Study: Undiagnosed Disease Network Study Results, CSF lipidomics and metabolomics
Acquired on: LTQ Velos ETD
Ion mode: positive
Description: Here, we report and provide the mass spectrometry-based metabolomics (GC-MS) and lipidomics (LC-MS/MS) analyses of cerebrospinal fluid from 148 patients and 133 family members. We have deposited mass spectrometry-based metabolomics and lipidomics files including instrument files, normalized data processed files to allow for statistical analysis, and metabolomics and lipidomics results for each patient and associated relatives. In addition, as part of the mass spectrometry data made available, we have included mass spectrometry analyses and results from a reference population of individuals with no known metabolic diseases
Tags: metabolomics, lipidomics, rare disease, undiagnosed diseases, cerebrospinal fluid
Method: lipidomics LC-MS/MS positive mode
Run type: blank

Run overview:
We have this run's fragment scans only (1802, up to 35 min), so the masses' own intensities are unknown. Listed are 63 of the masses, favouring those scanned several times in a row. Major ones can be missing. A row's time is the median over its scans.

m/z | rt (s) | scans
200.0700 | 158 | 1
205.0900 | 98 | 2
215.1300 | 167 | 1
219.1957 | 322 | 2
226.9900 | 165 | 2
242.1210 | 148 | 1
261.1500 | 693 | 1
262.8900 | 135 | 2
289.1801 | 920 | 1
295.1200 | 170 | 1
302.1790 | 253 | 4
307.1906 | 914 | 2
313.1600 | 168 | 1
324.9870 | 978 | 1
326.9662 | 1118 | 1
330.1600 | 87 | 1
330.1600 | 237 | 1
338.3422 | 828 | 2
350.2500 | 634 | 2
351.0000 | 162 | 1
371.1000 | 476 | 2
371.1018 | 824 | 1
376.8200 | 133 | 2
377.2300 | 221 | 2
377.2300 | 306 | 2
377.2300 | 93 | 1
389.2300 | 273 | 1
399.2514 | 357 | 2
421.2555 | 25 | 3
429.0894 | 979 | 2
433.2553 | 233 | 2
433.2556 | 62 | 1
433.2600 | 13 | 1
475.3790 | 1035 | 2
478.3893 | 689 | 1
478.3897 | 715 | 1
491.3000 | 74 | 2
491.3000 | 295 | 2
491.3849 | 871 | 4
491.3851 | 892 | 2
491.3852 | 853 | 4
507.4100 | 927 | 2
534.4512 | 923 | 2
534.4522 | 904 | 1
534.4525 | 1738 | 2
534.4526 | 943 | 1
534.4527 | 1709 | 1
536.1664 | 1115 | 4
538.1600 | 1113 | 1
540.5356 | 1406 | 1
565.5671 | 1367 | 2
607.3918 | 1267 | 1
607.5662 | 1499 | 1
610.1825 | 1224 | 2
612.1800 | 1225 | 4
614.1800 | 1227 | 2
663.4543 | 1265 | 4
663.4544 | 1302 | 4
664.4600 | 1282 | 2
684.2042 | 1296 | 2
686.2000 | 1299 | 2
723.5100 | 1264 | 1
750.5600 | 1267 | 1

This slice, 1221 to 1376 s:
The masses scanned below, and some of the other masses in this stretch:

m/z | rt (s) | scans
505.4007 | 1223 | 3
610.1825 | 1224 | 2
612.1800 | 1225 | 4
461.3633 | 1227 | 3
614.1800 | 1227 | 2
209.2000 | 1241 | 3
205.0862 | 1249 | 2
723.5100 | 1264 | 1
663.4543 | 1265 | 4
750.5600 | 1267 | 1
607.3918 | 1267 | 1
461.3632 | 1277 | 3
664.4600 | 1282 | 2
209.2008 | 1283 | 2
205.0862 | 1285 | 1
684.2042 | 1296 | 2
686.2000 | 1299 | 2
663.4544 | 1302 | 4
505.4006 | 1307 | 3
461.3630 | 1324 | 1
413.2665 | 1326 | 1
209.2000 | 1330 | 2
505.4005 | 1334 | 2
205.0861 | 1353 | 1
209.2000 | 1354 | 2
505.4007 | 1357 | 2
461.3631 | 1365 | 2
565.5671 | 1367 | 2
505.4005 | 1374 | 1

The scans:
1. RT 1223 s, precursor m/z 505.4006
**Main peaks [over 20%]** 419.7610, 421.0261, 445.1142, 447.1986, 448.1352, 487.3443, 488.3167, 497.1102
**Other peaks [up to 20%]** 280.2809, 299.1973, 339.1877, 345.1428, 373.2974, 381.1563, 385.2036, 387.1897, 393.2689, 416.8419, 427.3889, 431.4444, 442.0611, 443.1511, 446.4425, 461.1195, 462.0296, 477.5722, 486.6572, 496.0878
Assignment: Tentative composition C30H53N2O4+. A better scan would help confirm this. Some main peaks are unassigned, so the spectrum may be mixed.

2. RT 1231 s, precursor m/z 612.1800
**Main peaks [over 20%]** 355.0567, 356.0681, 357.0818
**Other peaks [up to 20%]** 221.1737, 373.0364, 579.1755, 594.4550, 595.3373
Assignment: Reads as siloxane background ion. A better scan would help confirm this. Estimated probability 0.93.

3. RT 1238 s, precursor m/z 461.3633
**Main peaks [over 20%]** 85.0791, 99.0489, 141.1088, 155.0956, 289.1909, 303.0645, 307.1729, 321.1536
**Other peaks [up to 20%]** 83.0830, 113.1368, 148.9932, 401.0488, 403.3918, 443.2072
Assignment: The ion is C29H49O4+. A better scan would help confirm this. Some main peaks are unassigned, so the spectrum may be mixed.

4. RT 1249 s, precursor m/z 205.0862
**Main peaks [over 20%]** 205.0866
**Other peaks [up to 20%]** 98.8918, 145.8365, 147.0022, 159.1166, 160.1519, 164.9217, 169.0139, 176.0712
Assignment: Tentative composition C12H13O3+. A better scan would help confirm this.

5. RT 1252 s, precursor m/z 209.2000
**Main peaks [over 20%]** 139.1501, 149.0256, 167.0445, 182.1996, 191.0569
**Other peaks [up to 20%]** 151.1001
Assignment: Tentative composition C13H25N2+. A better scan would help confirm this. Some main peaks are unassigned, so the spectrum may be mixed.

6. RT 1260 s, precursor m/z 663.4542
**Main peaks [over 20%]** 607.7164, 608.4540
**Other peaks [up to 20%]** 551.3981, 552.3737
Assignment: The ion is C42H64O4P+. A better scan would help confirm this. Some main peaks are unassigned, so the spectrum may be mixed.

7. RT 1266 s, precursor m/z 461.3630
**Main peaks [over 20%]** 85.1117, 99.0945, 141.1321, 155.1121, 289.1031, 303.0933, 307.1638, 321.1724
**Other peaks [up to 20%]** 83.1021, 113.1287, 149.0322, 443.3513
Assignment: Tentative composition C29H49O4+. A better scan would help confirm this. Some main peaks are unassigned, so the spectrum may be mixed.

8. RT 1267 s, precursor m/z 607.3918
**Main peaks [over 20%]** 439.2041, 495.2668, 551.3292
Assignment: Ion C38H56O4P+, likely [M+H]+ of C38H55O4P; structure open. Estimated probability 0.88. Likely class: Organic phosphoric acids and derivatives.
Peak formulas, by exact mass:
- 439.2041 C26H32O4P+ (loss of C12H24)
- 495.2668 C30H40O4P+ (loss of C8H16)
- 551.3292 C34H48O4P+ (loss of C4H8)
Candidates for C38H55O4P [M+H]+, with the chance of each:
- CC(C)(C)c1ccc(OP(=O)(Oc2ccc(C(C)(C)C)cc2C(C)(C)C)Oc2ccc(C(C)(C)C)cc2C(C)(C)C)cc1 (in silico) 0.16
- (2-tert-butylphenyl) bis(2,4-ditert-butylphenyl) phosphate, CC(C)(C)c1ccc(OP(=O)(Oc2ccccc2C(C)(C)C)Oc2ccc(C(C)(C)C)cc2C(C)(C)C)c(C(C)(C)C)c1 0.04
- something else 0.80

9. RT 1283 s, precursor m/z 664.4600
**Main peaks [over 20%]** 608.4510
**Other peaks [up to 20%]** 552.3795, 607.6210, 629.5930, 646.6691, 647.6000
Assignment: Tentative composition C42H64O4P+. What was isolated is the M+1 isotope of that ion.

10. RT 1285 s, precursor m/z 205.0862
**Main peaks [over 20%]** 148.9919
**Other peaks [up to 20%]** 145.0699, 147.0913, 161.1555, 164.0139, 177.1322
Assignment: Tentative composition C12H13O3+. A better scan would help confirm this. Some main peaks are unassigned, so the spectrum may be mixed.

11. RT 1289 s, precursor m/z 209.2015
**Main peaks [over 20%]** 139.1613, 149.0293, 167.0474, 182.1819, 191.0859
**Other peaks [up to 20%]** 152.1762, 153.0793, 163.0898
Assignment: The ion is C13H25N2+. A better scan would help confirm this. Some main peaks are unassigned, so the spectrum may be mixed.

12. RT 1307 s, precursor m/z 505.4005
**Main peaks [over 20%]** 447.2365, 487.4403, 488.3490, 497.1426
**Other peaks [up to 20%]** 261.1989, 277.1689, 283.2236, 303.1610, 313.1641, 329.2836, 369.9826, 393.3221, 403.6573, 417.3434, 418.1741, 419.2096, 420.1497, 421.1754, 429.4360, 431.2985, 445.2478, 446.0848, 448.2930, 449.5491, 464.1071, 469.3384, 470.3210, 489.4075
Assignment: Tentative composition C30H53N2O4+. A better scan would help confirm this. Some main peaks are unassigned, so the spectrum may be mixed.

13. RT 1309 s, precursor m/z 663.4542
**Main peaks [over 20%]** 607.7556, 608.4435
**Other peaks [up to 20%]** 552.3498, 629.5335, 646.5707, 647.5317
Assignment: The ion is C42H64O4P+. A better scan would help confirm this. Some main peaks are unassigned, so the spectrum may be mixed.

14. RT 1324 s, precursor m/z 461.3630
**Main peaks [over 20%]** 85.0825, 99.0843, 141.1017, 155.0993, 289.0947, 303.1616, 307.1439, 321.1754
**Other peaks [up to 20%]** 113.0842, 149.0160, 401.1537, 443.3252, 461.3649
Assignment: Tentative composition C29H49O4+. A better scan would help confirm this. Some main peaks are unassigned, so the spectrum may be mixed.

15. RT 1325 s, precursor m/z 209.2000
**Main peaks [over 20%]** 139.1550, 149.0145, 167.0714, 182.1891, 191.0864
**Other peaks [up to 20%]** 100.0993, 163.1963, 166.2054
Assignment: Tentative composition C13H25N2+. A better scan would help confirm this. Some main peaks are unassigned, so the spectrum may be mixed.

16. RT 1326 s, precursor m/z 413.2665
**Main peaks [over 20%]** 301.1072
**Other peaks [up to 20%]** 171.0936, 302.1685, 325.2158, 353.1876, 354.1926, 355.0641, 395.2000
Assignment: Tentative composition C24H38NaO4+. This ion alone may not settle the call.

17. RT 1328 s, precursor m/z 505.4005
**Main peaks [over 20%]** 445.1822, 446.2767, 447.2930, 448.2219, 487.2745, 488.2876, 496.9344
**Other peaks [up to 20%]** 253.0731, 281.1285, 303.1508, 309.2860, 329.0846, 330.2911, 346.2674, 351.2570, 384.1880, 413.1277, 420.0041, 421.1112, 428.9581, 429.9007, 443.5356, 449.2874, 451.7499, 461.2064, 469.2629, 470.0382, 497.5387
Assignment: Tentative composition C30H53N2O4+. A better scan would help confirm this. Some main peaks are unassigned, so the spectrum may be mixed.

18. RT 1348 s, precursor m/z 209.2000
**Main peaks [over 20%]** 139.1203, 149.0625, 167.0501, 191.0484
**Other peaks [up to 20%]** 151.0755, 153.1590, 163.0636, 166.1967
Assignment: The ion is C13H25N2+. A better scan would help confirm this. Some main peaks are unassigned, so the spectrum may be mixed.

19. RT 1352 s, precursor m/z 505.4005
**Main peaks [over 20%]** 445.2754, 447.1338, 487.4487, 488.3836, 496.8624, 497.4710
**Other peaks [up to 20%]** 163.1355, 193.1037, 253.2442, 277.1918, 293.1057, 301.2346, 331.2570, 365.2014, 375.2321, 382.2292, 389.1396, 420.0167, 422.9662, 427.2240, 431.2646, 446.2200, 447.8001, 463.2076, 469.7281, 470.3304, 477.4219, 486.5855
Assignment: Tentative composition C30H53N2O4+. A better scan would help confirm this.

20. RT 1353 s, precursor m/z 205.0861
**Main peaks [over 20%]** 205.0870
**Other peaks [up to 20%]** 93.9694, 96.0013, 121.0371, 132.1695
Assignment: Tentative composition C12H13O3+. A better scan would help confirm this.

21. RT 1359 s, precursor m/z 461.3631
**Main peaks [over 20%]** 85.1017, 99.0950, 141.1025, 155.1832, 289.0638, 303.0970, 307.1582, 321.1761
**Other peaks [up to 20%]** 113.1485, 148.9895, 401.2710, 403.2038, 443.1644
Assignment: The ion is C29H49O4+. A better scan would help confirm this. Some main peaks are unassigned, so the spectrum may be mixed.

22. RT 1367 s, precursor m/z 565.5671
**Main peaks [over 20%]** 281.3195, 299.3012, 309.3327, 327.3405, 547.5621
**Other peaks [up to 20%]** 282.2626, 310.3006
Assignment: The ion is C36H73N2O2+. A better scan would help confirm this. Estimated probability 0.98.
Peak formulas, by exact mass:
- 281.3195 C20H41+
- 327.3405 C20H43N2O+
- 547.5621 C36H71N2O+ (loss of H2O)

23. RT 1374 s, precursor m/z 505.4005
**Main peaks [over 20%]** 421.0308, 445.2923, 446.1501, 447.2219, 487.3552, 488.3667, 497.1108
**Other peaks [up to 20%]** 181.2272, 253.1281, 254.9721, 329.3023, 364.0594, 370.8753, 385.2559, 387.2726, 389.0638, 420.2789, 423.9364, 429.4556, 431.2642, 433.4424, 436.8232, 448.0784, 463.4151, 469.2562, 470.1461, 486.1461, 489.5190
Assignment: Tentative composition C30H53N2O4+. A better scan would help confirm this. Some main peaks are unassigned, so the spectrum may be mixed.

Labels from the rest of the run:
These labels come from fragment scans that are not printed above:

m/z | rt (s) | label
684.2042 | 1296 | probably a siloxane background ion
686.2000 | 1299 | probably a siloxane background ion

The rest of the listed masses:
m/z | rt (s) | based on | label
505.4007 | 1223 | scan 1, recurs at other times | tentatively C30H53N2O4+ (the spectrum may be mixed) (perhaps background, or a peak's tail)
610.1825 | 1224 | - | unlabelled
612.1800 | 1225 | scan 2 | probably a siloxane background ion
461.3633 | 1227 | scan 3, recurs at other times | probably C29H49O4+ (the spectrum may be mixed) (perhaps background, or a peak's tail)
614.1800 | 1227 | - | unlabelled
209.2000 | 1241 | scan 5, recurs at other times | tentatively C13H25N2+ (the spectrum may be mixed) (perhaps background, or a peak's tail)
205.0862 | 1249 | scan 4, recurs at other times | tentatively C12H13O3+ (perhaps background, or a peak's tail)
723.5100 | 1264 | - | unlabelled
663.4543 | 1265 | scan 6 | probably C42H64O4P+ (the spectrum may be mixed)
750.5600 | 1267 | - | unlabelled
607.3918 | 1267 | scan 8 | probably C38H55O4P [M+H]+
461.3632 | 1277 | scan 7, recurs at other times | tentatively C29H49O4+ (the spectrum may be mixed) (perhaps background, or a peak's tail)
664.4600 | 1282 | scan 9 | perhaps an isotope peak of C42H64O4P+
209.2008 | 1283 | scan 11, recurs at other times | probably C13H25N2+ (the spectrum may be mixed) (perhaps background, or a peak's tail)
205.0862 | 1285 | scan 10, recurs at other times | tentatively C12H13O3+ (the spectrum may be mixed) (perhaps background, or a peak's tail)
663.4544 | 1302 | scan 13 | probably C42H64O4P+ (the spectrum may be mixed)
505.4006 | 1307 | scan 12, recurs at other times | tentatively C30H53N2O4+ (the spectrum may be mixed) (perhaps background, or a peak's tail)
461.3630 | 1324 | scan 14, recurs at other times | tentatively C29H49O4+ (the spectrum may be mixed) (perhaps background, or a peak's tail)
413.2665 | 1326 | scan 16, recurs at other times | tentatively C24H38NaO4+ (perhaps background, or a peak's tail)
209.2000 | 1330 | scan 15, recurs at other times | tentatively C13H25N2+ (the spectrum may be mixed) (perhaps background, or a peak's tail)
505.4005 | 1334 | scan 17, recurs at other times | tentatively C30H53N2O4+ (the spectrum may be mixed) (perhaps background, or a peak's tail)
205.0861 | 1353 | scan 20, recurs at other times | tentatively C12H13O3+ (perhaps background, or a peak's tail)
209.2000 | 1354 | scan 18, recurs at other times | probably C13H25N2+ (the spectrum may be mixed) (perhaps background, or a peak's tail)
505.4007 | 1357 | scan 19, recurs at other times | tentatively C30H53N2O4+ (perhaps background, or a peak's tail)
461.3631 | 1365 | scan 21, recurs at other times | probably C29H49O4+ (the spectrum may be mixed) (perhaps background, or a peak's tail)
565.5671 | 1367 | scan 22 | probably C36H73N2O2+
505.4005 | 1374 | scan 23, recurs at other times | tentatively C30H53N2O4+ (the spectrum may be mixed) (perhaps background, or a peak's tail)